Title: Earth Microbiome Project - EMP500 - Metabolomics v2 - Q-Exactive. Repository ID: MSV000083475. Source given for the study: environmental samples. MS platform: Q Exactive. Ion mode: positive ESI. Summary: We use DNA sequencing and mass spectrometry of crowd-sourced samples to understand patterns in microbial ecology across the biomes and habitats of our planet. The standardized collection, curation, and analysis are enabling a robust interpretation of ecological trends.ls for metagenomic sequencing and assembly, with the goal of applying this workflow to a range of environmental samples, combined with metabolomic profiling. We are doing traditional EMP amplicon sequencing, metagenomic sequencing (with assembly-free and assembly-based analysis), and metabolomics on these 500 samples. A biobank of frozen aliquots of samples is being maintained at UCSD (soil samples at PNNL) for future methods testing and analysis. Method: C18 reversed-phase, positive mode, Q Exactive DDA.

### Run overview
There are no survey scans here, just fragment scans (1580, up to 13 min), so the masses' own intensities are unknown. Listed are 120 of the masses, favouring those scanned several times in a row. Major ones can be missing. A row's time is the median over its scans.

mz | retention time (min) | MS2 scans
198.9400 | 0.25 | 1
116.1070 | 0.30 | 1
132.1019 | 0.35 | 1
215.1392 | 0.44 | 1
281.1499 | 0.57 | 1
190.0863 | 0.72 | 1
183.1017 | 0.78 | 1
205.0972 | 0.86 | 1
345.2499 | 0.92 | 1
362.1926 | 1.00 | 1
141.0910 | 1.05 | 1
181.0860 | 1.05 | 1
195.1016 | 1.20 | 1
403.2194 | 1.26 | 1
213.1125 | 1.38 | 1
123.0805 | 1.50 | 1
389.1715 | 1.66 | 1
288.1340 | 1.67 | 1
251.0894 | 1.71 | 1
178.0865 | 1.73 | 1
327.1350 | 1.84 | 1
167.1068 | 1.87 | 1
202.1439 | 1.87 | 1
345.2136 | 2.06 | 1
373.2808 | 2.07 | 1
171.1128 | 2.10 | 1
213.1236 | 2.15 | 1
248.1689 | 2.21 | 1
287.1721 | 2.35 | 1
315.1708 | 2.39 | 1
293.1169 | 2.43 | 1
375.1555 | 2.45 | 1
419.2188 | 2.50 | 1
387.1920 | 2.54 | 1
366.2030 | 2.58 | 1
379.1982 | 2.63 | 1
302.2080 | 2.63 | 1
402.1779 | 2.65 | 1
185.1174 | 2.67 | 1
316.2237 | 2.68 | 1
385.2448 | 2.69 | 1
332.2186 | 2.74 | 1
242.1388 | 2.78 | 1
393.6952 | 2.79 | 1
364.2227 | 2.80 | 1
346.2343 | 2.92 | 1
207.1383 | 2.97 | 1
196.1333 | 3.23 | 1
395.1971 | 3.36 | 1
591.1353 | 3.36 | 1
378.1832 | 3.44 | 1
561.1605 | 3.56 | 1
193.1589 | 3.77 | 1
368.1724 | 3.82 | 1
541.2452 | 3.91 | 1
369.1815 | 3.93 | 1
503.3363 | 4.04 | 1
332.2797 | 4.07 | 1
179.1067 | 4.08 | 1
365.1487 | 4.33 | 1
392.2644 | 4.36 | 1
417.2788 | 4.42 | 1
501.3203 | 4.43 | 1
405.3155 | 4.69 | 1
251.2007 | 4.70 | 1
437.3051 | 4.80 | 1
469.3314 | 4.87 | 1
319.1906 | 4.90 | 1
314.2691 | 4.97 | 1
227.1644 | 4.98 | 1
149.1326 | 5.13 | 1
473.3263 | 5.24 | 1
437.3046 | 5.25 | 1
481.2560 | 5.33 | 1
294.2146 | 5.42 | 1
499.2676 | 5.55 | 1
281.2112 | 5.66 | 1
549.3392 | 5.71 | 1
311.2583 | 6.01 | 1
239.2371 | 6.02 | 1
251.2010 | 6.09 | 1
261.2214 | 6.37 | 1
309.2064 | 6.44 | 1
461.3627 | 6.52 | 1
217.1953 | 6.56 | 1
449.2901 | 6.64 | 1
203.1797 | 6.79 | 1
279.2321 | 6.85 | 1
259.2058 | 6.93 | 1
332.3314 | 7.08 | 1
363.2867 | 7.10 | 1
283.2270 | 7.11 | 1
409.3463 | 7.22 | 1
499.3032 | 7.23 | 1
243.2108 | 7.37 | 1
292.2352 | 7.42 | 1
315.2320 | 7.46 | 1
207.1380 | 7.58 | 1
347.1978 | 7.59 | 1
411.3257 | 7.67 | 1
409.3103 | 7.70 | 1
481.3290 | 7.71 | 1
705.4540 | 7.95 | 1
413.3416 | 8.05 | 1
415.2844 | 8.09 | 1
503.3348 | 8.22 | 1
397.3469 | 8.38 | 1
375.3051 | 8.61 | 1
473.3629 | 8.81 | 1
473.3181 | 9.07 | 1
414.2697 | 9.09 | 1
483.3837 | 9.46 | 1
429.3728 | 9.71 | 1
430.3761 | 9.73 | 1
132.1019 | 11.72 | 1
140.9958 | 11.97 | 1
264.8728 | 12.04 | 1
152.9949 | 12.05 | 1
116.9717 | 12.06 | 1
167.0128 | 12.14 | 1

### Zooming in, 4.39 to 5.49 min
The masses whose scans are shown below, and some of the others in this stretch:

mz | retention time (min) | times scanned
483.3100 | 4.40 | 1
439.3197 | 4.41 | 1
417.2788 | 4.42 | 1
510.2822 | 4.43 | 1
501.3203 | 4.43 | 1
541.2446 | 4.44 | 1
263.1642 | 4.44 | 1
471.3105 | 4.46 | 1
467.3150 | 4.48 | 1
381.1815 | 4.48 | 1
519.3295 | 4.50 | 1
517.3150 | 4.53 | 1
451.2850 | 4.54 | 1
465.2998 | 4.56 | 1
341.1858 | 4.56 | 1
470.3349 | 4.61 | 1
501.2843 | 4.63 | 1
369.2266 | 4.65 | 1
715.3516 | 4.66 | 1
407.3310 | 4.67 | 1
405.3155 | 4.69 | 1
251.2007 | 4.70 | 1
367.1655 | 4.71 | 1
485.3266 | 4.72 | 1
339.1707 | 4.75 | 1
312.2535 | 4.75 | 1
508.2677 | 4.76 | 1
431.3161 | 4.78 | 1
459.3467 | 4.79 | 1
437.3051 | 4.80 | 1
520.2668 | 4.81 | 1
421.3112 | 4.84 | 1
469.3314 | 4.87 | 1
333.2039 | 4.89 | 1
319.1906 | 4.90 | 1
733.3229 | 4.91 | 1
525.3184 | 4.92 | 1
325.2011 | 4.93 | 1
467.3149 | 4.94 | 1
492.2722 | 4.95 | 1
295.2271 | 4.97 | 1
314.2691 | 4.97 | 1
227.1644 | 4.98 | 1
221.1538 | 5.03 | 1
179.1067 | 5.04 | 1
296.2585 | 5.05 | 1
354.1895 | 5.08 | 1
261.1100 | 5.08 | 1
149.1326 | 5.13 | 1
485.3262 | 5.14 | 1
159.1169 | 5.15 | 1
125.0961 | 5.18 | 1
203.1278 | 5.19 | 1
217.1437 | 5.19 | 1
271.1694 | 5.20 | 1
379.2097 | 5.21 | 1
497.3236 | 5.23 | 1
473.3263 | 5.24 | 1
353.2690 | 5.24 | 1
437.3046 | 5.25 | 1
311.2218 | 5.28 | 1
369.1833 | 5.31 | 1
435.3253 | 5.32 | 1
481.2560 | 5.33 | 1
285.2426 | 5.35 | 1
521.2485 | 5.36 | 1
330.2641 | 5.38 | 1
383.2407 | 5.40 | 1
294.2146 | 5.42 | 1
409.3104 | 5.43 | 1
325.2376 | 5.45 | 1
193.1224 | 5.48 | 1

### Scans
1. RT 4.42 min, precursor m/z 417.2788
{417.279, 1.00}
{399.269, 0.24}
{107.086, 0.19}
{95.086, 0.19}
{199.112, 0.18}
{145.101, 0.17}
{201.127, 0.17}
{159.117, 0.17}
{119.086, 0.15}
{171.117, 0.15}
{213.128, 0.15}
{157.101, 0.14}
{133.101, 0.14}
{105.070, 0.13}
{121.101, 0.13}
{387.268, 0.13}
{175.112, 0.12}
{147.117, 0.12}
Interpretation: Ion formula probably C29H37O2+. Confidence 0.70.
Peak assignments: m/z 95.086 C7H11+; m/z 105.070 C8H9+; m/z 107.086 C8H11+; m/z 119.086 C9H11+; m/z 145.101 C11H13+; m/z 157.101 C12H13+; m/z 159.117 C12H15+; m/z 171.117 C13H15+; m/z 175.112 C12H15O+; m/z 199.112 C14H15O+; m/z 201.127 C14H17O+; m/z 213.128 C15H17O+; m/z 387.268 C28H35O+ (loss of CH2O); m/z 399.269 C29H35O+ (loss of H2O); m/z 417.279 C29H37O2+ (precursor)

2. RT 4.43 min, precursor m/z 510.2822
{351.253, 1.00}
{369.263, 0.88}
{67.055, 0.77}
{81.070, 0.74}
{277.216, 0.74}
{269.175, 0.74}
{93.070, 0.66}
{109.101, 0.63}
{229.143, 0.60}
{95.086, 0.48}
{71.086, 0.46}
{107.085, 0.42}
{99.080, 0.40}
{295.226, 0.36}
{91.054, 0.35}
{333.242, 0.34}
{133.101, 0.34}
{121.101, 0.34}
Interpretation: Mass differences fit C2H8NO4P to 369.263. By mass alone: 109.101 C8H13+, 107.085 C8H11+, 99.080 C6H11O+, 95.086 C7H11+, 93.070 C7H9+, 91.054 C7H7+, 81.070 C6H9+, 71.086 C5H11+, 67.055 C5H7+. Ranked ion formulas (unconfirmed): C23H45NO9P+ 0.21; C25H40N3O8+ 0.11. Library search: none.

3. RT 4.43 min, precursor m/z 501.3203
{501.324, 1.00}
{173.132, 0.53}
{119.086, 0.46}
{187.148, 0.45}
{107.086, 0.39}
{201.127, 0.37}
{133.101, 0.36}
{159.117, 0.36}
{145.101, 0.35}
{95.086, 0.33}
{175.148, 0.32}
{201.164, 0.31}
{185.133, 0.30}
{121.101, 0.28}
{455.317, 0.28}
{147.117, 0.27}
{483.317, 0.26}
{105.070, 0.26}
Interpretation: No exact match. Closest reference: Arjungenin, CC1(C)CCC2(C(=O)O)CCC3(C)C(=CCC4C5(C)CC(O)C(O)C(C)(CO)C5CCC43C)C2C1O ([M+H-H2O]+ 487.3418), shifted by +13.9793 (+O -H2). Ion formula C30H45O6+. Treat the relationship as a lead only.
Peak assignments: m/z 95.086 C7H11+; m/z 105.070 C8H9+; m/z 119.086 C9H11+; m/z 145.101 C11H13+; m/z 159.117 C12H15+; m/z 173.132 C13H17+; m/z 175.148 C13H19+; m/z 185.133 C14H17+; m/z 187.148 C14H19+; m/z 201.127 C14H17O+; m/z 201.164 C15H21+; m/z 455.317 C29H43O4+ (loss of CH2O2); m/z 501.324 C30H45O6+ (precursor)

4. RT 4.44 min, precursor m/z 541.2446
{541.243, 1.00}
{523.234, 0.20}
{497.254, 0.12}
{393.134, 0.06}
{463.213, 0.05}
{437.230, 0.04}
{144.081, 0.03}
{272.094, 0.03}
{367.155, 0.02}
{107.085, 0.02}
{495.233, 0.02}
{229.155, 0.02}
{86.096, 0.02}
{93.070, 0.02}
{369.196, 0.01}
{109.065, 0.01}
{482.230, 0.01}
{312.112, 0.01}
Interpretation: Ion formula probably C31H33N4O5+. Confidence 0.79.
Peak assignments: m/z 86.096 C5H12N+; m/z 93.070 C7H9+; m/z 107.085 C8H11+; m/z 109.065 C7H9O+; m/z 144.081 C10H10N+; m/z 229.155 C11H21N2O3+; m/z 272.094 C18H12N2O+•; m/z 369.196 C25H25N2O+ (loss of C6H8N2O4); m/z 393.134 C24H17N4O2+ (loss of C7H16O3); m/z 463.213 C29H27N4O2+ (loss of C2H6O3); m/z 497.254 C30H33N4O3+ (loss of CO2); m/z 523.234 C31H31N4O4+ (loss of H2O); m/z 541.243 C31H33N4O5+ (precursor)

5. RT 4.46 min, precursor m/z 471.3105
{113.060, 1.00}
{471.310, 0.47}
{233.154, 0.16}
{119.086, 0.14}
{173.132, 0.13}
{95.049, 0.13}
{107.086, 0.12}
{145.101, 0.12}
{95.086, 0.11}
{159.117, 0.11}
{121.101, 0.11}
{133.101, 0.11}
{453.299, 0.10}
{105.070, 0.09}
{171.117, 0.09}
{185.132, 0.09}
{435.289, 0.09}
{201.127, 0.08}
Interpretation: The ion is C29H43O5+. A better scan would help confirm this. Confidence 0.97.
Peak assignments: m/z 95.049 C6H7O+; m/z 95.086 C7H11+; m/z 105.070 C8H9+; m/z 107.086 C8H11+; m/z 113.060 C6H9O2+; m/z 119.086 C9H11+; m/z 145.101 C11H13+; m/z 159.117 C12H15+; m/z 171.117 C13H15+; m/z 173.132 C13H17+; m/z 185.132 C14H17+; m/z 201.127 C14H17O+; m/z 233.154 C15H21O2+; m/z 435.289 C29H39O3+ (loss of 2 H2O); m/z 453.299 C29H41O4+ (loss of H2O); m/z 471.310 C29H43O5+ (precursor)

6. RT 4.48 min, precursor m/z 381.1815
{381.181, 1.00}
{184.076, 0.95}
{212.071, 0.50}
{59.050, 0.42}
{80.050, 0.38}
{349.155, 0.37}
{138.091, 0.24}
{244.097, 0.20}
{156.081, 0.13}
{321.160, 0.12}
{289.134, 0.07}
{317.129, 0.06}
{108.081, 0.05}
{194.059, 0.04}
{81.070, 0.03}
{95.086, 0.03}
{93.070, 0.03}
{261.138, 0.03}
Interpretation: Mass differences fit CH4O to 349.155, C2H4O2 to 321.160. Ranked ion formulas (unconfirmed): C22H25N2O4+ 0.59. The first would be C22H24N2O4 as [M+H]+. Under C22H25N2O4+: peaks explained: 349.155 C21H21N2O3+, 321.160 C20H21N2O2+, 317.129 C20H17N2O2+, 289.134 C19H17N2O+, 244.097 C14H14NO3+, 212.071 C13H10NO2+, 184.076 C12H10NO+, 156.081 C11H10N+, 138.091 C8H12NO+, 108.081 C7H10N+, 80.050 C5H6N+, 59.050 C3H7O+. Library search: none.

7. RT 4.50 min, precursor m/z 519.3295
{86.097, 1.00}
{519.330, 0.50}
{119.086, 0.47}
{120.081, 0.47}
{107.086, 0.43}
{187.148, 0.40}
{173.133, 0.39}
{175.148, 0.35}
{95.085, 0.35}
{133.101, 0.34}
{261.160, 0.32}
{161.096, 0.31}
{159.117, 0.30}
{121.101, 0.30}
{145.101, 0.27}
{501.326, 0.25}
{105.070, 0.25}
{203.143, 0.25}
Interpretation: By mass alone: 173.133 C13H17+, 159.117 C12H15+, 145.101 C11H13+, 120.081 C8H10N+, 119.086 C9H11+, 107.086 C8H11+, 105.070 C8H9+, 95.085 C7H11+, 86.097 C5H12N+. Ranked ion formulas (unconfirmed): C25H47N2O9+ 0.22. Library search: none.

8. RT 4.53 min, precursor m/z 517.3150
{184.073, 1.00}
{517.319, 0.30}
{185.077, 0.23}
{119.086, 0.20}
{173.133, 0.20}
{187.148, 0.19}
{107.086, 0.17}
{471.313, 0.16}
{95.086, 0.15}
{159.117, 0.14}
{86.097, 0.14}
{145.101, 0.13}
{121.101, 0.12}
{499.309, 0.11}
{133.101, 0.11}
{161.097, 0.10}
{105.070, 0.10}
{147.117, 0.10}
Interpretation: By mass alone: 173.133 C13H17+, 159.117 C12H15+, 145.101 C11H13+, 119.086 C9H11+, 107.086 C8H11+, 105.070 C8H9+, 95.086 C7H11+, 86.097 C5H12N+. No formula scored well. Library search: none.

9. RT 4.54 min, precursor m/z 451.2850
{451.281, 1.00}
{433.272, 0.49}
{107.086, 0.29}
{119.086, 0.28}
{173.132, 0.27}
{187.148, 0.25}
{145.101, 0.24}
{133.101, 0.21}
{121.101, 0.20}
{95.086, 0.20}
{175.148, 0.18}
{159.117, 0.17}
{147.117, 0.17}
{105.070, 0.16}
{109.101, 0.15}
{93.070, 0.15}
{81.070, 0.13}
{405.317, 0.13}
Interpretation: By mass alone: 173.132 C13H17+, 159.117 C12H15+, 145.101 C11H13+, 119.086 C9H11+, 109.101 C8H13+, 107.086 C8H11+, 105.070 C8H9+, 95.086 C7H11+, 93.070 C7H9+, 81.070 C6H9+. No formula scored well. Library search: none.

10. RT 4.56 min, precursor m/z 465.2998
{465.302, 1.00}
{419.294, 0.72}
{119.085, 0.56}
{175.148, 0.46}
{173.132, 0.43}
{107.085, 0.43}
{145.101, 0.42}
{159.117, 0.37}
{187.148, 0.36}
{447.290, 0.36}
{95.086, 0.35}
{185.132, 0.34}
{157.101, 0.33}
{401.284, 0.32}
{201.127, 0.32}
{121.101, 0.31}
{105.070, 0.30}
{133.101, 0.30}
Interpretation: The ion is C30H41O4+. Confidence 0.98.
Peak assignments: m/z 95.086 C7H11+; m/z 105.070 C8H9+; m/z 107.085 C8H11+; m/z 119.085 C9H11+; m/z 145.101 C11H13+; m/z 157.101 C12H13+; m/z 159.117 C12H15+; m/z 173.132 C13H17+; m/z 175.148 C13H19+; m/z 185.132 C14H17+; m/z 187.148 C14H19+; m/z 201.127 C14H17O+; m/z 401.284 C29H37O+ (loss of CH2O2 + H2O); m/z 419.294 C29H39O2+ (loss of CH2O2); m/z 447.290 C30H39O3+ (loss of H2O); m/z 465.302 C30H41O4+ (precursor)

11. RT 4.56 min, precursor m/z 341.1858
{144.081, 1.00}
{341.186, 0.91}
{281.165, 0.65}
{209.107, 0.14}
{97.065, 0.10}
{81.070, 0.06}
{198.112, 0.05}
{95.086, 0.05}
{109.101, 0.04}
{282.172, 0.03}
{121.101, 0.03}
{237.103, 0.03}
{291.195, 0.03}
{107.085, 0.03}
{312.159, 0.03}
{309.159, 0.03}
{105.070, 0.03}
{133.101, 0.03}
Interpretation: Ion C20H25N2O3+, likely [M+H]+ of C20H24N2O3; structure open. Confidence 0.89.
Peak assignments: m/z 81.070 C6H9+; m/z 95.086 C7H11+; m/z 97.065 C6H9O+; m/z 109.101 C8H13+; m/z 144.081 C10H10N+ (loss of C10H15NO3); m/z 198.112 C10H16NO3+ (loss of C10H9N); m/z 209.107 C14H13N2+ (loss of C6H12O3); m/z 281.165 C18H21N2O+ (loss of C2H4O2); m/z 341.186 C20H25N2O3+ (precursor)

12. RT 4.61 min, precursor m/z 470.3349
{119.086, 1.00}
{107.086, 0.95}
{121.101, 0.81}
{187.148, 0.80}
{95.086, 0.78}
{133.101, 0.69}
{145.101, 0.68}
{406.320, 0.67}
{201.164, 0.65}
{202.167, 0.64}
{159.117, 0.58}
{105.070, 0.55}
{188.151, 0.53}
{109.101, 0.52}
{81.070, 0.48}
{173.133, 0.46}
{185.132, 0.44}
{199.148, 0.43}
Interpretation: Ion C30H45O4+, likely [M+H]+ of C30H44O4; structure open. Confidence 0.74. Class: Prenol lipids. The selected precursor is its M+1 isotope peak.

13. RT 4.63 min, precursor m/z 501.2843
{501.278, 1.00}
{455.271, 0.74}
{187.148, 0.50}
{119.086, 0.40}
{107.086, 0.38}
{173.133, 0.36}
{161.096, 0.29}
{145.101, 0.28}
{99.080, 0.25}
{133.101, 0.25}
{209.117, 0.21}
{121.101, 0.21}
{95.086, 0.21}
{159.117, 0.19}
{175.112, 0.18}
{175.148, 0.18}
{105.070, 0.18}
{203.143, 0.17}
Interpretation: By mass alone: 173.133 C13H17+, 159.117 C12H15+, 145.101 C11H13+, 119.086 C9H11+, 107.086 C8H11+, 105.070 C8H9+, 99.080 C6H11O+, 95.086 C7H11+. No formula scored well. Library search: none.

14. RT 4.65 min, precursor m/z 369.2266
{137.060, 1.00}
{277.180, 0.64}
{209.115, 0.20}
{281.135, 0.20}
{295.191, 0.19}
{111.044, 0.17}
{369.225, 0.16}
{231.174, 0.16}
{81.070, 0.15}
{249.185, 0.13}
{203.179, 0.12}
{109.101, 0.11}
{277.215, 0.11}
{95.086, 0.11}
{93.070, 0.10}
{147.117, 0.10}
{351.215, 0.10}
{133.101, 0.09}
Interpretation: Ion C20H33O6+, likely [M+H]+ of C20H32O6; structure open. Confidence 0.81.
Peak assignments: m/z 81.070 C6H9+; m/z 93.070 C7H9+; m/z 95.086 C7H11+; m/z 109.101 C8H13+; m/z 111.044 C6H7O2+; m/z 137.060 C8H9O2+; m/z 203.179 C15H23+ (loss of C5H10O6); m/z 231.174 C16H23O+ (loss of C4H10O5); m/z 249.185 C16H25O2+ (loss of C4H8O4); m/z 277.180 C17H25O3+ (loss of C3H8O3); m/z 295.191 C17H27O4+ (loss of C3H6O2); m/z 369.225 C20H33O6+ (precursor)

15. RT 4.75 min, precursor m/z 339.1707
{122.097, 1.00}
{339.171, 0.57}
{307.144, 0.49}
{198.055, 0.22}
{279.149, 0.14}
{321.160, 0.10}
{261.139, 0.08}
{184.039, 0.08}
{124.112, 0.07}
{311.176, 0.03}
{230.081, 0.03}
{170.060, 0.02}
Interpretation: The ion is C20H23N2O3+. Confidence 1.00.
Peak assignments: m/z 122.097 C8H12N+; m/z 124.112 C8H14N+; m/z 184.039 C11H6NO2+ (loss of C9H17NO); m/z 198.055 C12H8NO2+ (loss of C8H15NO); m/z 261.139 C18H17N2+ (loss of C2H6O3); m/z 279.149 C18H19N2O+ (loss of C2H4O2); m/z 307.144 C19H19N2O2+ (loss of CH4O); m/z 321.160 C20H21N2O2+ (loss of H2O); m/z 339.171 C20H23N2O3+ (precursor)
Candidates for C20H22N2O3 [M+H]+, with the chance of each: CC=C1CN2CCC1C(C=O)(C(=O)OC)c1[nH]c3ccccc3c1C2 (in silico) (0.12); CC=C1CN2CCC1C(C(=O)OC)c1c([nH]c3ccccc13)C(=O)C2 (in silico) (0.05); not listed (0.83)

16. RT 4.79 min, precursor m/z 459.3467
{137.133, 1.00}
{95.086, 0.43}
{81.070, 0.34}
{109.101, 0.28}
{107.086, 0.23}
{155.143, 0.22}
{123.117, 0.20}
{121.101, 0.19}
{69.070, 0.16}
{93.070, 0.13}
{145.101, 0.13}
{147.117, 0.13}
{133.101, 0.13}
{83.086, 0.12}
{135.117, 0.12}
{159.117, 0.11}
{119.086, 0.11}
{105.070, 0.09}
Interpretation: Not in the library, but it fragments like Oleanolic acid (CC1(C)CCC2(C(=O)O)CCC3(C)C(=CCC4C5(C)CCC(O)C(C)(C)C5CCC43C)C2C1) offset by +1.9793 = +O -CH2. Ion C29H47O4+, neutral C29H46O4. Treat the relationship as a lead only.
Peak assignments: m/z 69.070 C5H9+; m/z 81.070 C6H9+; m/z 83.086 C6H11+; m/z 93.070 C7H9+; m/z 95.086 C7H11+; m/z 105.070 C8H9+; m/z 107.086 C8H11+; m/z 109.101 C8H13+; m/z 119.086 C9H11+; m/z 123.117 C9H15+; m/z 137.133 C10H17+; m/z 145.101 C11H13+; m/z 159.117 C12H15+

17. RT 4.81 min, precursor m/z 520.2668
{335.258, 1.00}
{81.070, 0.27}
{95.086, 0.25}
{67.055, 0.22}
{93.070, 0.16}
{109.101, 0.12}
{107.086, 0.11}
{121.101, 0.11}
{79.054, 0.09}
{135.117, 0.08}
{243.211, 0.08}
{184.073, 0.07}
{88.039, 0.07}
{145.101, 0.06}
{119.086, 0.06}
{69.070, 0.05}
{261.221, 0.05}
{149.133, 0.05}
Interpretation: The ion is C24H43NO9P+. Confidence 0.99. Class: Glycerophospholipids.
Peak assignments: m/z 67.055 C5H7+; m/z 69.070 C5H9+; m/z 79.054 C6H7+; m/z 81.070 C6H9+; m/z 88.039 C3H6NO2+; m/z 93.070 C7H9+; m/z 95.086 C7H11+; m/z 107.086 C8H11+; m/z 109.101 C8H13+; m/z 119.086 C9H11+; m/z 145.101 C11H13+; m/z 149.133 C11H17+; m/z 184.073 C5H15NO4P+; m/z 243.211 C18H27+; m/z 261.221 C18H29O+; m/z 335.258 C21H35O3+ (loss of C3H8NO6P)

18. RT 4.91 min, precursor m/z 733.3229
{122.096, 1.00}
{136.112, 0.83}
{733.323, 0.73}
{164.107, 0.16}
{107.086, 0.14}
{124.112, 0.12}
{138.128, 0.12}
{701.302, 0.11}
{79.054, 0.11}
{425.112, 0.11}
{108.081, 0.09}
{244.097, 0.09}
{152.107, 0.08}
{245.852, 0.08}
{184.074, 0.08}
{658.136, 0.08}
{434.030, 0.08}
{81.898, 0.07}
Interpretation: By mass alone: 164.107 C10H14NO+, 152.107 C9H14NO+, 138.128 C9H16N+, 136.112 C9H14N+, 124.112 C8H14N+, 122.096 C8H12N+, 108.081 C7H10N+, 107.086 C8H11+, 79.054 C6H7+. No formula scored well. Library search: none.

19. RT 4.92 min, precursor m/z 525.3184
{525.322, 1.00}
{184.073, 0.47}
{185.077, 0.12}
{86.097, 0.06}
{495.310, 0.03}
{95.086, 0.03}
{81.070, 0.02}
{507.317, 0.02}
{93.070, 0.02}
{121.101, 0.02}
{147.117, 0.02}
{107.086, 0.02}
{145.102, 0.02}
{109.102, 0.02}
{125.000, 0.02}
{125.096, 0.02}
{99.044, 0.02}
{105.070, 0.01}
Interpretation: By mass alone: 95.086 C7H11+, 86.097 C5H12N+. Ranked ion formulas (unconfirmed): C27H45N2O8+ 0.10. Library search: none.

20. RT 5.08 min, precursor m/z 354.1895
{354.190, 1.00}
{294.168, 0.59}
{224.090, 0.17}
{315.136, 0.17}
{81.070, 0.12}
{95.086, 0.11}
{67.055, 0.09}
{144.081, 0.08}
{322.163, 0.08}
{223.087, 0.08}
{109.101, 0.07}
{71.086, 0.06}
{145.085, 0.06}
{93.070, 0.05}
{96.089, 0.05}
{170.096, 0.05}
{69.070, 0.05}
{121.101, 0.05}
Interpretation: The ion is C21H25N2O3+. The selected precursor is its M+1 isotope peak.

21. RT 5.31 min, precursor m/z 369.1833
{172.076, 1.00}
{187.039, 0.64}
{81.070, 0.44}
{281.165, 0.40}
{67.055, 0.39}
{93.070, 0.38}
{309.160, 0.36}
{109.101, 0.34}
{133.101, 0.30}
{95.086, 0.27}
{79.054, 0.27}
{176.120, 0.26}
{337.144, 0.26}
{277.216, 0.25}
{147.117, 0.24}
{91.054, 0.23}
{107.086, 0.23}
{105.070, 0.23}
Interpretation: By mass alone: 109.101 C8H13+, 107.086 C8H11+, 105.070 C8H9+, 95.086 C7H11+, 93.070 C7H9+, 91.054 C7H7+, 81.070 C6H9+, 79.054 C6H7+, 67.055 C5H7+. No formula scored well. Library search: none.

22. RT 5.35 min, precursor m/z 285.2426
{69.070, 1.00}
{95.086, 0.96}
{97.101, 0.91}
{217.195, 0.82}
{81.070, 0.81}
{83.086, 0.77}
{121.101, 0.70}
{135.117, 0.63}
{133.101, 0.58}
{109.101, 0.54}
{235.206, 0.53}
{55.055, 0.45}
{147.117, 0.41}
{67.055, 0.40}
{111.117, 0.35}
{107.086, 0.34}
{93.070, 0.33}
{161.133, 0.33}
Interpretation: The ion is C17H33O3+. Confidence 1.00. Class: Fatty Acyls.
Peak assignments: m/z 55.055 C4H7+; m/z 67.055 C5H7+; m/z 69.070 C5H9+; m/z 81.070 C6H9+; m/z 83.086 C6H11+; m/z 93.070 C7H9+; m/z 95.086 C7H11+ (loss of C10H22O3); m/z 97.101 C7H13+ (loss of C10H20O3); m/z 107.086 C8H11+; m/z 109.101 C8H13+ (loss of C9H20O3); m/z 111.117 C8H15+ (loss of C9H18O3); m/z 217.195 C16H25+; m/z 235.206 C16H27O+

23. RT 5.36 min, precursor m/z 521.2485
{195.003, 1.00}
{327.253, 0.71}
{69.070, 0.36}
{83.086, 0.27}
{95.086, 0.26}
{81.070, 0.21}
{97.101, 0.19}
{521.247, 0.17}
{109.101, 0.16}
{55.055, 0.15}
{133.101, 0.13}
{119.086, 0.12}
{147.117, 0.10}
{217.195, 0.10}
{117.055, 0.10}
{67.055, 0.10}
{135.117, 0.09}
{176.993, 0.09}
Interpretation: By mass alone: 119.086 C9H11+, 117.055 C5H9O3+, 109.101 C8H13+, 97.101 C7H13+, 95.086 C7H11+, 83.086 C6H11+, 81.070 C6H9+, 69.070 C5H9+, 67.055 C5H7+. Ranked ion formulas (unconfirmed): C22H43NaO10P+ 0.09. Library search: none.

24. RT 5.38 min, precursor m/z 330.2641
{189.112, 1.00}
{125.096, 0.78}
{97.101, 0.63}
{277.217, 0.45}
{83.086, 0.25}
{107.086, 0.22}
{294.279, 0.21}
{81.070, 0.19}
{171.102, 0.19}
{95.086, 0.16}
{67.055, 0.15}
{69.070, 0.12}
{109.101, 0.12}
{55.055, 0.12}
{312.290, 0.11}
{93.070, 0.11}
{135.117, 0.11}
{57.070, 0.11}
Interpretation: Ion C18H36NO4+, likely [M+NH4]+ of C18H32O4; structure open. Confidence 0.71. Class: Fatty Acyls.
Peak assignments: m/z 55.055 C4H7+; m/z 57.070 C4H9+; m/z 67.055 C5H7+; m/z 69.070 C5H9+; m/z 81.070 C6H9+; m/z 83.086 C6H11+; m/z 93.070 C7H9+; m/z 95.086 C7H11+; m/z 97.101 C7H13+; m/z 107.086 C8H11+; m/z 109.101 C8H13+; m/z 125.096 C8H13O+; m/z 171.102 C9H15O3+ (loss of C9H21NO); m/z 189.112 C9H17O4+ (loss of C9H19N); m/z 277.217 C18H29O2+ (loss of 2 H2O + NH3)
Candidates for C18H32O4 [M+NH4]+, with the chance of each: 9-[(Z)-non-2-enoxy]-9-oxononanoic acid, CCCCCCC=CCOC(=O)CCCCCCCC(=O)O (0.49); not listed (0.51)

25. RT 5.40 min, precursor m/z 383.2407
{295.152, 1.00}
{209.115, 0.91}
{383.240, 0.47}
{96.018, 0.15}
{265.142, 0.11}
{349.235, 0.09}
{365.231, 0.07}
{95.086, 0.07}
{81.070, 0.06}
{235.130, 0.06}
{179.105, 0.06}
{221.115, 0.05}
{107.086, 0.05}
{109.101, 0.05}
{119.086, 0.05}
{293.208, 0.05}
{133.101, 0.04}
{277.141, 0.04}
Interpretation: By mass alone: 107.086 C8H11+, 95.086 C7H11+, 81.070 C6H9+. Ranked ion formulas (unconfirmed): C19H36NaO6+ 0.47. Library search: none.

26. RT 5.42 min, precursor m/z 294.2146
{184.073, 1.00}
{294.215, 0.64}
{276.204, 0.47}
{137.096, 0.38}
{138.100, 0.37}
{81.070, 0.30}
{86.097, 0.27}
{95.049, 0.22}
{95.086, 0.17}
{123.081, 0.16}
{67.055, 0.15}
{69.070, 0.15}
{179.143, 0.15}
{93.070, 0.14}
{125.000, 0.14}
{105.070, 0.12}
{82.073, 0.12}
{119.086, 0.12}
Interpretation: Mass differences fit H2O to 276.204. By mass alone: 95.086 C7H11+, 93.070 C7H9+, 86.097 C5H12N+, 81.070 C6H9+, 69.070 C5H9+, 67.055 C5H7+. No formula scored well. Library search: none.

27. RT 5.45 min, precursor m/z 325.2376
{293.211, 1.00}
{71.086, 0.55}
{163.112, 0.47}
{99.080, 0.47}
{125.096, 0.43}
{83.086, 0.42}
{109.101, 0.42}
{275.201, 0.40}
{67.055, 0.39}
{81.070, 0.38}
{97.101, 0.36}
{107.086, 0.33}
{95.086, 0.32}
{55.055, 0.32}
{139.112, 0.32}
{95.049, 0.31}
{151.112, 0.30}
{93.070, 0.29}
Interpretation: A weak lead: FA 18:3;O2 methyl ester, C19H32O4, [M+H]+. Confidence 0.52.
Peak assignments: m/z 55.055 C4H7+; m/z 67.055 C5H7+; m/z 71.086 C5H11+; m/z 81.070 C6H9+; m/z 83.086 C6H11+; m/z 93.070 C7H9+; m/z 95.049 C6H7O+; m/z 95.086 C7H11+; m/z 97.101 C7H13+; m/z 99.080 C6H11O+; m/z 107.086 C8H11+; m/z 109.101 C8H13+; m/z 125.096 C8H13O+; m/z 139.112 C9H15O+ (loss of C10H18O3); m/z 151.112 C10H15O+ (loss of C9H18O3); m/z 163.112 C11H15O+ (loss of C8H18O3); m/z 275.201 C18H27O2+; m/z 293.211 C18H29O3+ (loss of CH4O)

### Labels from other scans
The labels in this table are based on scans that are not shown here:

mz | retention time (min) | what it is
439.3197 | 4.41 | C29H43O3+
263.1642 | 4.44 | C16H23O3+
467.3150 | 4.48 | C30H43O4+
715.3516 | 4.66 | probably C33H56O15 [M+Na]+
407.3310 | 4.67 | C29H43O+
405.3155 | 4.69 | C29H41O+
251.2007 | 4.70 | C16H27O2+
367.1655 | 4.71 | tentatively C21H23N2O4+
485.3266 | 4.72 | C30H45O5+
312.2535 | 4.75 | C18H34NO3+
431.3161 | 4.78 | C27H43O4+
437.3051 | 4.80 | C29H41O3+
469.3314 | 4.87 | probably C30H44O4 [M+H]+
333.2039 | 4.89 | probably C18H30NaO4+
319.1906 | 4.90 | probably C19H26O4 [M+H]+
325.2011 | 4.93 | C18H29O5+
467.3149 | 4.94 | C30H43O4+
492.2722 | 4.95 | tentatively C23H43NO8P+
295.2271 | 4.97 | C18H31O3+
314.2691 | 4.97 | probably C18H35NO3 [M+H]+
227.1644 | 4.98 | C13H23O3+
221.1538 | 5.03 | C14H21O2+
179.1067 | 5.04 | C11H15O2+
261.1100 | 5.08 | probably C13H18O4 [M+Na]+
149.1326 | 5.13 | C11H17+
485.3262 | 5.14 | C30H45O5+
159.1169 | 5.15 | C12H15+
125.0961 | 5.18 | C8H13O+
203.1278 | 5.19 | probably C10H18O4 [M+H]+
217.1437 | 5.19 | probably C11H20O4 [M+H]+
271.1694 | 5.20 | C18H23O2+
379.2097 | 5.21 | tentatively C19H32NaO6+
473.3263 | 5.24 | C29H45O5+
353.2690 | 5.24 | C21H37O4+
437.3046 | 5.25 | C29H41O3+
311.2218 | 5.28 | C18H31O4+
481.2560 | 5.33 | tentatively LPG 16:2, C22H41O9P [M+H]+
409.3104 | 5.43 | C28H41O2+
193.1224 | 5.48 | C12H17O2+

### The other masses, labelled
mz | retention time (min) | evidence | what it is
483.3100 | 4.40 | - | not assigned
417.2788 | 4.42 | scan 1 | tentatively C29H37O2+
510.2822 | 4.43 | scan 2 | not assigned
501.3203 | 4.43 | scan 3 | C30H45O6+
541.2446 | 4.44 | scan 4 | tentatively C31H33N4O5+
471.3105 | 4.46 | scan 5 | probably C29H43O5+
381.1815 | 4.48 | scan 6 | not assigned
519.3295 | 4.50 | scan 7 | not assigned
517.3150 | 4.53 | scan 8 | not assigned
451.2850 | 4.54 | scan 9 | not assigned
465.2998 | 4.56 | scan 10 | C30H41O4+
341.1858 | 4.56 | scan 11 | probably C20H24N2O3 [M+H]+
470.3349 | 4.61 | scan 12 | perhaps an isotope peak of C30H45O4+
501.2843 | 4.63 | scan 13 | not assigned
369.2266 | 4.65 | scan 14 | probably C20H32O6 [M+H]+
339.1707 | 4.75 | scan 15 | C20H23N2O3+
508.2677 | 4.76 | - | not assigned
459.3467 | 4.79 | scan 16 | C29H47O4+
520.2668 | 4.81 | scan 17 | C24H43NO9P+
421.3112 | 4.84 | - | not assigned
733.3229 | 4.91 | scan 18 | not assigned
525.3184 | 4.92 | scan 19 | not assigned
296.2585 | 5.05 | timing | probably [M+H-H2O]+ of the molecule that gives 314.2691 (C18H35NO3)
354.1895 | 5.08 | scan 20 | perhaps an isotope peak of C21H25N2O3+
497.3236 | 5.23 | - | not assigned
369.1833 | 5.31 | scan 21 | not assigned
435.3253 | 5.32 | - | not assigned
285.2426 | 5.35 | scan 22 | C17H33O3+
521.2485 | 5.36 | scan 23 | not assigned
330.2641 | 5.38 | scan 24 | probably C18H32O4 [M+NH4]+
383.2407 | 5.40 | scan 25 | not assigned
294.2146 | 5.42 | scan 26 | not assigned
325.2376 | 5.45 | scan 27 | tentatively FA 18:3;O2 methyl ester, C19H32O4 [M+H]+

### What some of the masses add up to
- At 4.97 min, 2 masses probably come from one molecule, C18H35NO3: 314.2691 [M+H]+ and 296.2585 [M+H-H2O]+.